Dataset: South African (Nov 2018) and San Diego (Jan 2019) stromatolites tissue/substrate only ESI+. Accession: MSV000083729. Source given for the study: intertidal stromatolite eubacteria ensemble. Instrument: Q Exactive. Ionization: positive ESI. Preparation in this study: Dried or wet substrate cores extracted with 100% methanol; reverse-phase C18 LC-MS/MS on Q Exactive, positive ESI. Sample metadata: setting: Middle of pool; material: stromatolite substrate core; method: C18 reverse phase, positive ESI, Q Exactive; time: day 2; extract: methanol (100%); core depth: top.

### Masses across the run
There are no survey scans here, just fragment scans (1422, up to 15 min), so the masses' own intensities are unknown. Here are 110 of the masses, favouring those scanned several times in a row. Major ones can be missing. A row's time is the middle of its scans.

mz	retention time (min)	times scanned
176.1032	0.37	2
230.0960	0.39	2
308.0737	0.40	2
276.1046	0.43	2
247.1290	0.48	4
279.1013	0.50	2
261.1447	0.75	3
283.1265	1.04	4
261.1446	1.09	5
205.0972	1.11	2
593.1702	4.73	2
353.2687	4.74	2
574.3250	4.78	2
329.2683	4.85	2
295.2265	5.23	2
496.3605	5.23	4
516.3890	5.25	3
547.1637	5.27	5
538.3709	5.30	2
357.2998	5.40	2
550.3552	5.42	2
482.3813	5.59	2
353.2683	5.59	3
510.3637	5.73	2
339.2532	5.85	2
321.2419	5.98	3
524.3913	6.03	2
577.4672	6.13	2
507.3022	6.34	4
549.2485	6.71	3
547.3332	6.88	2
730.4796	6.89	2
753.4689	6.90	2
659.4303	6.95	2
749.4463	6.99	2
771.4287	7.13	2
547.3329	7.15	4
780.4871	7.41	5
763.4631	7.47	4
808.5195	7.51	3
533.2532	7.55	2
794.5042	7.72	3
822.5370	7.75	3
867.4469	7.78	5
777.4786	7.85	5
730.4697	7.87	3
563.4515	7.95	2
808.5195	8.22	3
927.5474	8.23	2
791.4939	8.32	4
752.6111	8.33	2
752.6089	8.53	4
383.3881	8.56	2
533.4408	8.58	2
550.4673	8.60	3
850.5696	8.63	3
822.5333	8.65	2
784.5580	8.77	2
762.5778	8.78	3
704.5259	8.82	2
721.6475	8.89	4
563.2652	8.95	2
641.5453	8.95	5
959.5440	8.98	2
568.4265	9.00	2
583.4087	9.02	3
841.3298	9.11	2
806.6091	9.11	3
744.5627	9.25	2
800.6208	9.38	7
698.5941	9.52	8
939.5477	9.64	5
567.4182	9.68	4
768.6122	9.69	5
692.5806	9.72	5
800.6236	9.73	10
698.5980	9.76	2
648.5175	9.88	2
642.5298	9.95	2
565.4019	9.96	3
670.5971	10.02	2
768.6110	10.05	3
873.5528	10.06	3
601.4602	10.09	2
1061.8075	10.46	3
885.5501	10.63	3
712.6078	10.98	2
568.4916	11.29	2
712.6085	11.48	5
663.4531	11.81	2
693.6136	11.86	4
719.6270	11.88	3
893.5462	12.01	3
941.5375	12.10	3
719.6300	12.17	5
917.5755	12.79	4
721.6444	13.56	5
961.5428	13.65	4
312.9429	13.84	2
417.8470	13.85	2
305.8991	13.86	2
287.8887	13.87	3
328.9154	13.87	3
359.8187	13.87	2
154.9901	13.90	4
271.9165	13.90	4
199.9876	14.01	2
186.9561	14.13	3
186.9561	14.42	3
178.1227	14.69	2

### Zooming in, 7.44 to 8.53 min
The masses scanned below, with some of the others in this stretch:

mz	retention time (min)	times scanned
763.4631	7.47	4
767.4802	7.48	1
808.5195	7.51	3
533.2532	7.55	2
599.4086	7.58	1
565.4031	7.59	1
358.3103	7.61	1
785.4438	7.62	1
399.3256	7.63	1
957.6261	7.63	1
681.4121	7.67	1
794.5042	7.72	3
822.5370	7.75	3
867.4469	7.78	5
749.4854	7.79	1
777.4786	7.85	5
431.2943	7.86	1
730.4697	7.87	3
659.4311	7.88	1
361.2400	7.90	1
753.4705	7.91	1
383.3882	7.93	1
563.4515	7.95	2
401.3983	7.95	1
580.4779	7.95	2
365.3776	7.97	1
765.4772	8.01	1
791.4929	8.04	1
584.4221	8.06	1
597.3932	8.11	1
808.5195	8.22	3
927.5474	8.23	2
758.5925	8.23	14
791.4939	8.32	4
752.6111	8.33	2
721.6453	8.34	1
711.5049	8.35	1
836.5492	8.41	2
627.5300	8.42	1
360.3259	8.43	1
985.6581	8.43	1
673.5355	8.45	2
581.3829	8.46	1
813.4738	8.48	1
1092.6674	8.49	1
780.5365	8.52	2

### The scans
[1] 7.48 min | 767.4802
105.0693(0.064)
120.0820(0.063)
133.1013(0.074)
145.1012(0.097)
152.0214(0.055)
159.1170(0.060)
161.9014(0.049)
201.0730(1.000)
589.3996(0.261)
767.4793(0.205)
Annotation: Fragments with one fitting formula: 159.1170 C12H15+, 145.1012 C11H13+, 133.1013 C10H13+, 105.0693 C8H9+.

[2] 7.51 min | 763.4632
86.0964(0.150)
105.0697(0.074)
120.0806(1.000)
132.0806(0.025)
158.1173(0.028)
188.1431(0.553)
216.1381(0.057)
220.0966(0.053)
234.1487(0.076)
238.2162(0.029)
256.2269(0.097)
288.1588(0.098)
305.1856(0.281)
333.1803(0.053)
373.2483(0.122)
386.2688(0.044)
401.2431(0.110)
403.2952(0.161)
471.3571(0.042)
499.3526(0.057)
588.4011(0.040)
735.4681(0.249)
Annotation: Likely formula C43H62N4O8 ([M+H]+, ion C43H63N4O8+). Confidence 0.83.
Annotated peaks:
  735.4681 C42H63N4O7+ loss of CO
  499.3526 C30H47N2O4+
  471.3571 C29H47N2O3+
  403.2952 C24H39N2O3+
  401.2431 C23H33N2O4+
  386.2688 C24H36NO3+
  373.2483 C22H33N2O3+
  333.1803 C18H25N2O4+
  305.1856 C17H25N2O3+
  288.1588 C17H22NO3+
  256.2269 C15H30NO2+
  234.1487 C14H20NO2+
  220.0966 C12H14NO3+
  216.1381 C14H18NO+
  188.1431 C13H18N+
  120.0806 C8H10N+
  105.0697 C8H9+
  86.0964 C5H12N+

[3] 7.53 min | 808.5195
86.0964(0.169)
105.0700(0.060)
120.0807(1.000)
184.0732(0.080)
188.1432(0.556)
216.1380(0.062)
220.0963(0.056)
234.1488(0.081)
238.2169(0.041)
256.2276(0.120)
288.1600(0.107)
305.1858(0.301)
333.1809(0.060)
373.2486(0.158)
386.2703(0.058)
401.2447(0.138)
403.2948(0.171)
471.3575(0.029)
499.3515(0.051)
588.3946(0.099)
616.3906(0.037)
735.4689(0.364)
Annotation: Fragments with one fitting formula: 120.0807 C8H10N+, 105.0700 C8H9+, 86.0964 C5H12N+. Possible markers: 120.0807 (phenylalanine immonium).

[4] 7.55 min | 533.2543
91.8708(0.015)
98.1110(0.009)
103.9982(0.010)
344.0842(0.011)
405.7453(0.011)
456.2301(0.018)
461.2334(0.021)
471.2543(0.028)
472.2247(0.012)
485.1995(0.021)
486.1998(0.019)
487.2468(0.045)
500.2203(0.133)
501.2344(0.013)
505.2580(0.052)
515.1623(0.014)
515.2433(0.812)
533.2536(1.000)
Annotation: Likely formula C33H32N4O3 ([M+H]+, ion C33H33N4O3+). Confidence 0.80.
Annotated peaks:
  533.2536 C33H33N4O3+ (precursor)
  515.2433 C33H31N4O2+ loss of H2O
  505.2580 C32H33N4O2+ loss of CO
  500.2203 C32H28N4O2+•
  487.2468 C32H31N4O+ loss of CH2O2

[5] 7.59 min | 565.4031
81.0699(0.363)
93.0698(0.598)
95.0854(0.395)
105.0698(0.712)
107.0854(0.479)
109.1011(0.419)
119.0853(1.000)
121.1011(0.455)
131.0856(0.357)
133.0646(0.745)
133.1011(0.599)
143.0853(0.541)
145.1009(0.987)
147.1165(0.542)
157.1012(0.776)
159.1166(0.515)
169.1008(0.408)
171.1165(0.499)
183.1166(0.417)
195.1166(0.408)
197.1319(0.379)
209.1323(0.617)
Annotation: [M+H]+ of C40H52O2; a weak lead is CC(C#CC1=C(C)CC(O)CC1(C)C)=CC=CC(C)=CC=CC=C(C)C=CC=C(C)C#CC1C(C)=CC(O)CC1(C)C or something close to it. Confidence 0.50.
Structure candidates, most likely first:
  violaxanthin, CC(C=CC=C(C)C=CC12OC1(C)CC(O)CC2(C)C)=CC=CC=C(C)C=CC=C(C)C=CC12OC1(C)CC(O)CC2(C)C as [M+H-2H2O]+ 5%
  CC(C#CC1=C(C)CC(O)CC1(C)C)=CC=CC(C)=CC=CC=C(C)C=CC=C(C)C#CC1C(C)=CC(O)CC1(C)C as [M+H]+ 5%
  not listed 90%
Annotated peaks:
  209.1323 C16H17+
  197.1319 C15H17+
  195.1166 C15H15+
  183.1166 C14H15+
  171.1165 C13H15+
  169.1008 C13H13+
  159.1166 C12H15+
  157.1012 C12H13+
  147.1165 C11H15+
  145.1009 C11H13+
  143.0853 C11H11+
  133.1011 C10H13+
  133.0646 C9H9O+
  131.0856 C10H11+
  121.1011 C9H13+
  119.0853 C9H11+
  109.1011 C8H13+
  107.0854 C8H11+
  105.0698 C8H9+
  95.0854 C7H11+
  93.0698 C7H9+
  81.0699 C6H9+

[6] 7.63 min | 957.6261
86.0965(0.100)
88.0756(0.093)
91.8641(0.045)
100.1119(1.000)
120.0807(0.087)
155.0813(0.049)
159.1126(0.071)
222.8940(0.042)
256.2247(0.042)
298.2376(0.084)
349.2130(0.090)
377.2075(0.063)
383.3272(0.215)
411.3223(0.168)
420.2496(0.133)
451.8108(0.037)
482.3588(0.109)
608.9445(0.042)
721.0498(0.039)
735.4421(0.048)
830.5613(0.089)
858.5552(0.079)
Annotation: Likely formula C51H84N6O11 ([M+H]+, ion C51H85N6O11+). Confidence 0.85.
Annotated peaks:
  858.5552 C46H76N5O10+ loss of C5H9NO
  830.5613 C45H76N5O9+
  735.4421 C39H63N2O11+
  482.3588 C26H48N3O5+
  420.2496 C22H34N3O5+
  383.3272 C22H43N2O3+
  298.2376 C17H32NO3+
  159.1126 C7H15N2O2+
  155.0813 C7H11N2O2+
  120.0807 C8H10N+
  100.1119 C6H14N+
  88.0756 C4H10NO+
  86.0965 C5H12N+

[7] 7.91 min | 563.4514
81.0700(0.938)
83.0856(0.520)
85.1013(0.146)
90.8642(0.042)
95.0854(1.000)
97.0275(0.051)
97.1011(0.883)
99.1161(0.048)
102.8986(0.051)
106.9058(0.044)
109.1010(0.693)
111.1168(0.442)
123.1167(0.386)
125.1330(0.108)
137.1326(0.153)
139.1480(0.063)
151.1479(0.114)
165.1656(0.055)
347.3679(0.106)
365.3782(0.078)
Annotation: Likely formula C31H62O8 ([M+H]+, ion C31H63O8+). Confidence 0.96.
Structure candidates for C31H62O8 [M+H]+, most likely first:
  CC(O)CCCCCCCCCCCCCCCCCCCCC(O)CCOC1OC(CO)C(O)C(O)C1O (in silico) 12%
  not listed 88%
Annotated peaks:
  365.3782 C25H49O+
  151.1479 C11H19+
  139.1480 C10H19+
  137.1326 C10H17+
  125.1330 C9H17+
  123.1167 C9H15+
  111.1168 C8H15+
  109.1010 C8H13+
  99.1161 C7H15+
  97.1011 C7H13+
  97.0275 C5H5O2+
  95.0854 C7H11+
  85.1013 C6H13+
  83.0856 C6H11+
  81.0700 C6H9+

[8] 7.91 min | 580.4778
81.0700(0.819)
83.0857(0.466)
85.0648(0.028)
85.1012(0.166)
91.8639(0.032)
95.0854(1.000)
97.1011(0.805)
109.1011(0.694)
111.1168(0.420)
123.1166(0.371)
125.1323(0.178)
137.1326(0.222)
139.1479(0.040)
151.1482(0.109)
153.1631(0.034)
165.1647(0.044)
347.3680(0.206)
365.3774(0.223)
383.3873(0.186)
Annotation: Elutes with scan 7, and the two masses fit one molecule, C31H62O8, as [M+H]+ there and [M+NH4]+ here. So this ion is probably C31H66NO8+.
Structure candidates for C31H62O8 [M+NH4]+, most likely first:
  CC(O)CCCCCCCCCCCCCCCCCCCCC(O)CCOC1OC(CO)C(O)C(O)C1O (in silico) 12%
  not listed 88%
Annotated peaks:
  383.3873 C25H51O2+
  151.1482 C11H19+
  139.1479 C10H19+
  137.1326 C10H17+
  125.1323 C9H17+
  123.1166 C9H15+
  111.1168 C8H15+
  109.1011 C8H13+
  97.1011 C7H13+
  95.0854 C7H11+
  85.1012 C6H13+
  83.0857 C6H11+
  81.0700 C6H9+

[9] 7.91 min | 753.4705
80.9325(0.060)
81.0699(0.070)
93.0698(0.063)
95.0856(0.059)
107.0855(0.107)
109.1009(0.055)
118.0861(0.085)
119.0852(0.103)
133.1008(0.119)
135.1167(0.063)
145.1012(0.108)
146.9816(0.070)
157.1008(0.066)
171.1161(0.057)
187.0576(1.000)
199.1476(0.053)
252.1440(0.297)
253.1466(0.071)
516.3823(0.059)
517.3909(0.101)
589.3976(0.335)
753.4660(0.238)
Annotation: Tentative composition C46H66NaO7+. A better scan would help confirm this. Confidence 0.71.
Structure candidates for C46H66O7 [M+Na]+, most likely first:
  Myxoxanthophyll, CC(C=CC=C(C)C=CC=C(C)C=CC(OC1OC(C)C(O)C(O)C1O)C(C)(C)O)=CC=CC=C(C)C=CC=C(C)C=CC1=C(C)CC(O)CC1(C)C 10%
  not listed 90%
Annotated peaks:
  753.4660 C46H66NaO7+ (precursor)
  199.1476 C15H19+
  187.0576 C6H12NaO5+
  171.1161 C13H15+
  157.1008 C12H13+
  145.1012 C11H13+
  135.1167 C10H15+
  133.1008 C10H13+
  119.0852 C9H11+
  109.1009 C8H13+
  107.0855 C8H11+
  95.0856 C7H11+
  93.0698 C7H9+
  81.0699 C6H9+

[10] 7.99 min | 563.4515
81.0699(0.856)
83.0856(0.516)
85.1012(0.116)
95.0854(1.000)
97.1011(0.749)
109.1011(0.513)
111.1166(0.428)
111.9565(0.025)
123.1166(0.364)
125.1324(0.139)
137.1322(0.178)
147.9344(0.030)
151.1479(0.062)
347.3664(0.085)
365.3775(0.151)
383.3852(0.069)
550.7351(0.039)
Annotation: Likely formula C31H62O8 ([M+H]+, ion C31H63O8+). Confidence 0.96.
Structure candidates for C31H62O8 [M+H]+, most likely first:
  CC(O)CCCCCCCCCCCCCCCCCCCCC(O)CCOC1OC(CO)C(O)C(O)C1O (in silico) 12%
  not listed 88%
Annotated peaks:
  365.3775 C25H49O+
  151.1479 C11H19+
  137.1322 C10H17+
  125.1324 C9H17+
  123.1166 C9H15+
  111.1166 C8H15+
  109.1011 C8H13+
  97.1011 C7H13+
  95.0854 C7H11+
  85.1012 C6H13+
  83.0856 C6H11+
  81.0699 C6H9+

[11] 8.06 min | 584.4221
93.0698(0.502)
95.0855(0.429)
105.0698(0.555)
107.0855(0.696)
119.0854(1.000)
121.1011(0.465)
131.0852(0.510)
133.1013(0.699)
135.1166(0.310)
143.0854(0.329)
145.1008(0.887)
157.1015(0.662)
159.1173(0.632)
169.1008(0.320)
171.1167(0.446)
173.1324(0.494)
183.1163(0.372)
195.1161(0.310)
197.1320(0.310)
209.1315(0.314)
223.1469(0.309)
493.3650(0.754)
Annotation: Fragments with one fitting formula: 173.1324 C13H17+, 171.1167 C13H15+, 169.1008 C13H13+, 159.1173 C12H15+, 157.1015 C12H13+, 145.1008 C11H13+, 143.0854 C11H11+, 135.1166 C10H15+, 133.1013 C10H13+, 131.0852 C10H11+, 121.1011 C9H13+, 119.0854 C9H11+, 107.0855 C8H11+, 105.0698 C8H9+, 95.0855 C7H11+, 93.0698 C7H9+.

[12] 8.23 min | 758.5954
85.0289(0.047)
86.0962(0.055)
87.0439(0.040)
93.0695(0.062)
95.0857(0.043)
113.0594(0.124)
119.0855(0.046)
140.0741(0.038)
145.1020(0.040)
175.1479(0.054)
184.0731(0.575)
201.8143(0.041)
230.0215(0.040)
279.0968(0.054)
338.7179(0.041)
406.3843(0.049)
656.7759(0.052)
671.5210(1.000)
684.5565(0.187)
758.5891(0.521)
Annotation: Fragments with one fitting formula: 113.0594 C6H9O2+, 93.0695 C7H9+, 86.0962 C5H12N+.

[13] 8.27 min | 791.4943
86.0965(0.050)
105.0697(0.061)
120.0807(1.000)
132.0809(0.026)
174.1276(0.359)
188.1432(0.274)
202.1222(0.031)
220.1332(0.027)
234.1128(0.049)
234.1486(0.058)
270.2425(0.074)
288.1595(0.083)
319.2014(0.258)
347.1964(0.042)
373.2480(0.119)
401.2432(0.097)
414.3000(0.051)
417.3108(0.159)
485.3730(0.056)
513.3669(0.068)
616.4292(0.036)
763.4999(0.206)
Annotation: Tentative composition C45H67N4O8+. Confidence 0.61.
Annotated peaks:
  763.4999 C44H67N4O7+ loss of CO
  513.3669 C31H49N2O4+
  485.3730 C30H49N2O3+
  417.3108 C25H41N2O3+
  414.3000 C26H40NO3+
  401.2432 C23H33N2O4+
  373.2480 C22H33N2O3+
  347.1964 C19H27N2O4+
  319.2014 C18H27N2O3+
  288.1595 C17H22NO3+
  270.2425 C16H32NO2+
  234.1486 C14H20NO2+
  234.1128 C13H16NO3+
  188.1432 C13H18N+
  174.1276 C12H16N+
  120.0807 C8H10N+
  105.0697 C8H9+
  86.0965 C5H12N+

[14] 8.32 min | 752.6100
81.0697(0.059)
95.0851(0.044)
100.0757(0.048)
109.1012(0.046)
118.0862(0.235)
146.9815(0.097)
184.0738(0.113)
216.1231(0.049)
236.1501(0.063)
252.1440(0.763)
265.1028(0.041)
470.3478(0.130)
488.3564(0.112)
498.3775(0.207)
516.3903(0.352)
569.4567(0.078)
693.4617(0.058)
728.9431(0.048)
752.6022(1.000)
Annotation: Fragments with one fitting formula: 118.0862 C5H12NO2+, 109.1012 C8H13+, 100.0757 C5H10NO+, 95.0851 C7H11+, 81.0697 C6H9+.

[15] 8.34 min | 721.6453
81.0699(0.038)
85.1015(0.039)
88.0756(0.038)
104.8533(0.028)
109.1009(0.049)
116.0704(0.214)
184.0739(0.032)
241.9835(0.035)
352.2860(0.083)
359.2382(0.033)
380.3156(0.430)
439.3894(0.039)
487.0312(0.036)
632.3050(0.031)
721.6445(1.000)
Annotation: Tentative formulas, best first: C44H85N2O5+ 0.79. Assuming C44H85N2O5+: peaks explained: 439.3894 C26H51N2O3+, 380.3156 C23H42NO3+, 116.0704 C5H10NO2+, 109.1009 C8H13+, 88.0756 C4H10NO+, 85.1015 C6H13+, 81.0699 C6H9+.

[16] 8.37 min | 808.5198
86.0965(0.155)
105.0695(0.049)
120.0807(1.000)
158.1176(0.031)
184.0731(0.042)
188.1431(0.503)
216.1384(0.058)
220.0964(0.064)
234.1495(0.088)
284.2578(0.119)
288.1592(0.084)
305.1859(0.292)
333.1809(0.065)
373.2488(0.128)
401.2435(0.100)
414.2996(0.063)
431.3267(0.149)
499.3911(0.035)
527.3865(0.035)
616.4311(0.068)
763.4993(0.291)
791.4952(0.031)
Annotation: Tentative composition C45H70N5O8+. Confidence 0.70.
Annotated peaks:
  763.4993 C44H67N4O7+ loss of CH3NO
  616.4311 C35H58N3O6+
  431.3267 C26H43N2O3+
  414.2996 C26H40NO3+
  401.2435 C23H33N2O4+
  373.2488 C22H33N2O3+
  333.1809 C18H25N2O4+
  305.1859 C17H25N2O3+
  288.1592 C17H22NO3+
  284.2578 C17H34NO2+
  234.1495 C14H20NO2+
  220.0964 C12H14NO3+
  216.1384 C14H18NO+
  188.1431 C13H18N+
  120.0807 C8H10N+
  105.0695 C8H9+
  86.0965 C5H12N+

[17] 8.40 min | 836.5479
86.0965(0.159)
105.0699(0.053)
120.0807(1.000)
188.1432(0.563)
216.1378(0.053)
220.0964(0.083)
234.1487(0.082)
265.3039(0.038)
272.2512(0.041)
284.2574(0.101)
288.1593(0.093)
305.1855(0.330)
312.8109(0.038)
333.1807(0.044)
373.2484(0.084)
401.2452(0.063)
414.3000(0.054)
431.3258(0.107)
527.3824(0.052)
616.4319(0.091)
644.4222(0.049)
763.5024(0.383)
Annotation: Fragments with one fitting formula: 120.0807 C8H10N+, 105.0699 C8H9+, 86.0965 C5H12N+. Possible markers: 120.0807 (phenylalanine immonium), 86.0965 (leucine or isoleucine immonium).

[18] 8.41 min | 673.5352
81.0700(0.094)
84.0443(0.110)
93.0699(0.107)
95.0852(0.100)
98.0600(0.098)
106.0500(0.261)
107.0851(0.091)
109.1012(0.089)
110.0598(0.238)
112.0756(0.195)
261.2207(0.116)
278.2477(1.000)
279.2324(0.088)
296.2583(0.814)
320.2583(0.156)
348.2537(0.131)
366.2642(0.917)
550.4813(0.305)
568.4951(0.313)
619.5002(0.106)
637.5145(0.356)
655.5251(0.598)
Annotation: Likely formula C37H72N2O8 ([M+H]+, ion C37H73N2O8+). Confidence 0.76.
Annotated peaks:
  655.5251 C37H71N2O7+ loss of H2O
  637.5145 C37H69N2O6+ loss of 2 H2O
  568.4951 C34H66NO5+
  550.4813 C34H64NO4+
  366.2642 C21H36NO4+
  348.2537 C21H34NO3+
  320.2583 C20H34NO2+
  296.2583 C18H34NO2+
  279.2324 C18H31O2+
  278.2477 C18H32NO+
  261.2207 C18H29O+
  112.0756 C6H10NO+
  110.0598 C6H8NO+
  109.1012 C8H13+
  107.0851 C8H11+
  106.0500 C3H8NO3+
  98.0600 C5H8NO+
  95.0852 C7H11+
  93.0699 C7H9+
  84.0443 C4H6NO+
  81.0700 C6H9+

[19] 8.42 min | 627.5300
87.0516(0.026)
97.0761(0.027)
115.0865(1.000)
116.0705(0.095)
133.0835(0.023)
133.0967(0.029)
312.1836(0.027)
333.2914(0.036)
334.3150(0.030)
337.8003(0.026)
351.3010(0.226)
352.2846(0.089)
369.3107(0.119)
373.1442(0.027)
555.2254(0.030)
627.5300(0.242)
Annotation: Likely formula C36H70N2O6 ([M+H]+, ion C36H71N2O6+). Confidence 0.89. Likely class: Carboxylic acids and derivatives.
Annotated peaks:
  627.5300 C36H71N2O6+ (precursor)
  369.3107 C21H41N2O3+
  352.2846 C21H38NO3+
  351.3010 C21H39N2O2+
  116.0705 C5H10NO2+
  115.0865 C5H11N2O+

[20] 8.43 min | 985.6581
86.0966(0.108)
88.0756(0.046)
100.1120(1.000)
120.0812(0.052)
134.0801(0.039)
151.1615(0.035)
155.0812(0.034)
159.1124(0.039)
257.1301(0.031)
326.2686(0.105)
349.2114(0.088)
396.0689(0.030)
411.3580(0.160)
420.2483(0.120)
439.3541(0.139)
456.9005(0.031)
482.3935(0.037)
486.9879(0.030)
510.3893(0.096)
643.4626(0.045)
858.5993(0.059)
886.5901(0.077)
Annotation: [M+H]+ of C53H88N6O11; a weak lead is CCCCCCCCCCC1OC(=O)C(CC(C)C)N(C)C(=O)C(C(C)C)NC(=O)C(Cc2ccccc2)NC(=O)C(C(C)CC)OC(=O)C(C(C)OC)NC(=O)C(C)NC(=O)C(CC(C)C)NC1=O or something close to it. Confidence 0.51.
Structure candidates for C53H88N6O11 [M+H]+, most likely first:
  CCCCCCCCCCC1OC(=O)C(CC(C)C)N(C)C(=O)C(C(C)C)NC(=O)C(Cc2ccccc2)NC(=O)C(C(C)CC)OC(=O)C(C(C)OC)NC(=O)C(C)NC(=O)C(CC(C)C)NC1=O 19%
  not listed 81%
Annotated peaks:
  886.5901 C48H80N5O10+ loss of C5H9NO
  858.5993 C52H80N3O7+
  643.4626 C33H63N4O8+
  510.3893 C28H52N3O5+
  420.2483 C22H34N3O5+
  411.3580 C24H47N2O3+
  349.2114 C19H29N2O4+
  326.2686 C19H36NO3+
  120.0812 C8H10N+
  100.1120 C6H14N+
  88.0756 C4H10NO+
  86.0966 C5H12N+

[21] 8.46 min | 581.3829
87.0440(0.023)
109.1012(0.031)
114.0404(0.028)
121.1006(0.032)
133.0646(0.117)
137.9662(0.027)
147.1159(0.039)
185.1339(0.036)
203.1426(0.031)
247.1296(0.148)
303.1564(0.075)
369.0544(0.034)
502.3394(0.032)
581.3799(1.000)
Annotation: Fragments with one fitting formula: 121.1006 C9H13+, 109.1012 C8H13+, 87.0440 C4H7O2+.

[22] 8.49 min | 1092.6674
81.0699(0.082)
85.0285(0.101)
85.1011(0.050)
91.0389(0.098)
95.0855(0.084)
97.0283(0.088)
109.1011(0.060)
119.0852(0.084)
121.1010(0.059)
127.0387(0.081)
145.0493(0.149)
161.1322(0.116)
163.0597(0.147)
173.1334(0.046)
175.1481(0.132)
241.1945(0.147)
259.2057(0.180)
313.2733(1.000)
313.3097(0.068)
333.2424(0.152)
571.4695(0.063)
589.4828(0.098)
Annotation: Fragments with one fitting formula: 161.1322 C12H17+, 127.0387 C6H7O3+, 121.1010 C9H13+, 119.0852 C9H11+, 109.1011 C8H13+, 97.0283 C5H5O2+, 95.0855 C7H11+, 91.0389 C3H7O3+, 85.0285 C4H5O2+, 81.0699 C6H9+.

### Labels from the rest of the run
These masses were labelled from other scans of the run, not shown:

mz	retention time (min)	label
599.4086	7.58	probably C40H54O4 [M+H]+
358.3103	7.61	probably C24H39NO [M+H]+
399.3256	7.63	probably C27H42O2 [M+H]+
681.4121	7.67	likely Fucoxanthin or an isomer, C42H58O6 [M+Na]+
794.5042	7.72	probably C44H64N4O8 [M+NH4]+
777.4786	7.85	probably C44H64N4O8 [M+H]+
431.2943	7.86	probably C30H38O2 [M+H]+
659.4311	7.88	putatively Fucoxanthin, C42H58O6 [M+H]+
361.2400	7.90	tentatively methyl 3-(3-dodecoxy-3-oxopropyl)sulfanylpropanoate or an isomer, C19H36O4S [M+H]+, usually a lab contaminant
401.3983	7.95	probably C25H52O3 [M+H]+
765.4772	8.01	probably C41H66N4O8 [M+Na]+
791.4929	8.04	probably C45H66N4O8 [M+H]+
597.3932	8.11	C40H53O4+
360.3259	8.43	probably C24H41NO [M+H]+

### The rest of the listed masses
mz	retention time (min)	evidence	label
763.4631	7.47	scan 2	probably C43H62N4O8 [M+H]+
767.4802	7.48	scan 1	unknown
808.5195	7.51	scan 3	unknown
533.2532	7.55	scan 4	probably C33H32N4O3 [M+H]+
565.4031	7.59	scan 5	tentatively CC(C#CC1=C(C)CC(O)CC1(C)C)=CC=CC(C)=CC=CC=C(C)C=CC=C(C)C#CC1C(C)=CC(O)CC1(C)C or an isomer, C40H52O2 [M+H]+
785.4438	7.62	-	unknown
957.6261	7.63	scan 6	probably C51H84N6O11 [M+H]+
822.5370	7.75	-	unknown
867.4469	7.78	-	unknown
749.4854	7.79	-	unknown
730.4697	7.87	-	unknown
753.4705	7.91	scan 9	tentatively C46H66NaO7+
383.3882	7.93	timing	probably [M+H-H2O]+ of the molecule that gives 401.3983 (C25H52O3)
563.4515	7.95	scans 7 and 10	probably C31H62O8 [M+H]+
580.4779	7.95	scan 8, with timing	probably [M+NH4]+ of the molecule that gives 563.4515 (C31H62O8)
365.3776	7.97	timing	probably [M+H-2H2O]+ of the molecule that gives 401.3983 (C25H52O3)
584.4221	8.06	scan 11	unknown
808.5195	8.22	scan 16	tentatively C45H70N5O8+
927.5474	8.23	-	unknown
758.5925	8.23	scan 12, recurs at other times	unknown (perhaps background, or a peak's tail)
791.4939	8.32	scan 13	tentatively C45H67N4O8+
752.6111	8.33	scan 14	unknown
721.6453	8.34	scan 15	unknown
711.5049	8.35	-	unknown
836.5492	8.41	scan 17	unknown
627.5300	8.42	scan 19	probably C36H70N2O6 [M+H]+
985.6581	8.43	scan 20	tentatively CCCCCCCCCCC1OC(=O)C(CC(C)C)N(C)C(=O)C(C(C)C)NC(=O)C(Cc2ccccc2)NC(=O)C(C(C)CC)OC(=O)C(C(C)OC)NC(=O)C(C)NC(=O)C(CC(C)C)NC1=O or an isomer, C53H88N6O11 [M+H]+
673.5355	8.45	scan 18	probably C37H72N2O8 [M+H]+
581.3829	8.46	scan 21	unknown
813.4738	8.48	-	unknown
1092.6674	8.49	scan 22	unknown
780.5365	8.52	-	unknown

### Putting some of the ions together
- At 7.95 min, 2 masses probably come from one molecule, C31H62O8: 563.4515 [M+H]+ and 580.4779 [M+NH4]+.
- At 7.95 min, 3 masses probably come from one molecule, C25H52O3: 401.3983 [M+H]+, 383.3882 [M+H-H2O]+ and 365.3776 [M+H-2H2O]+.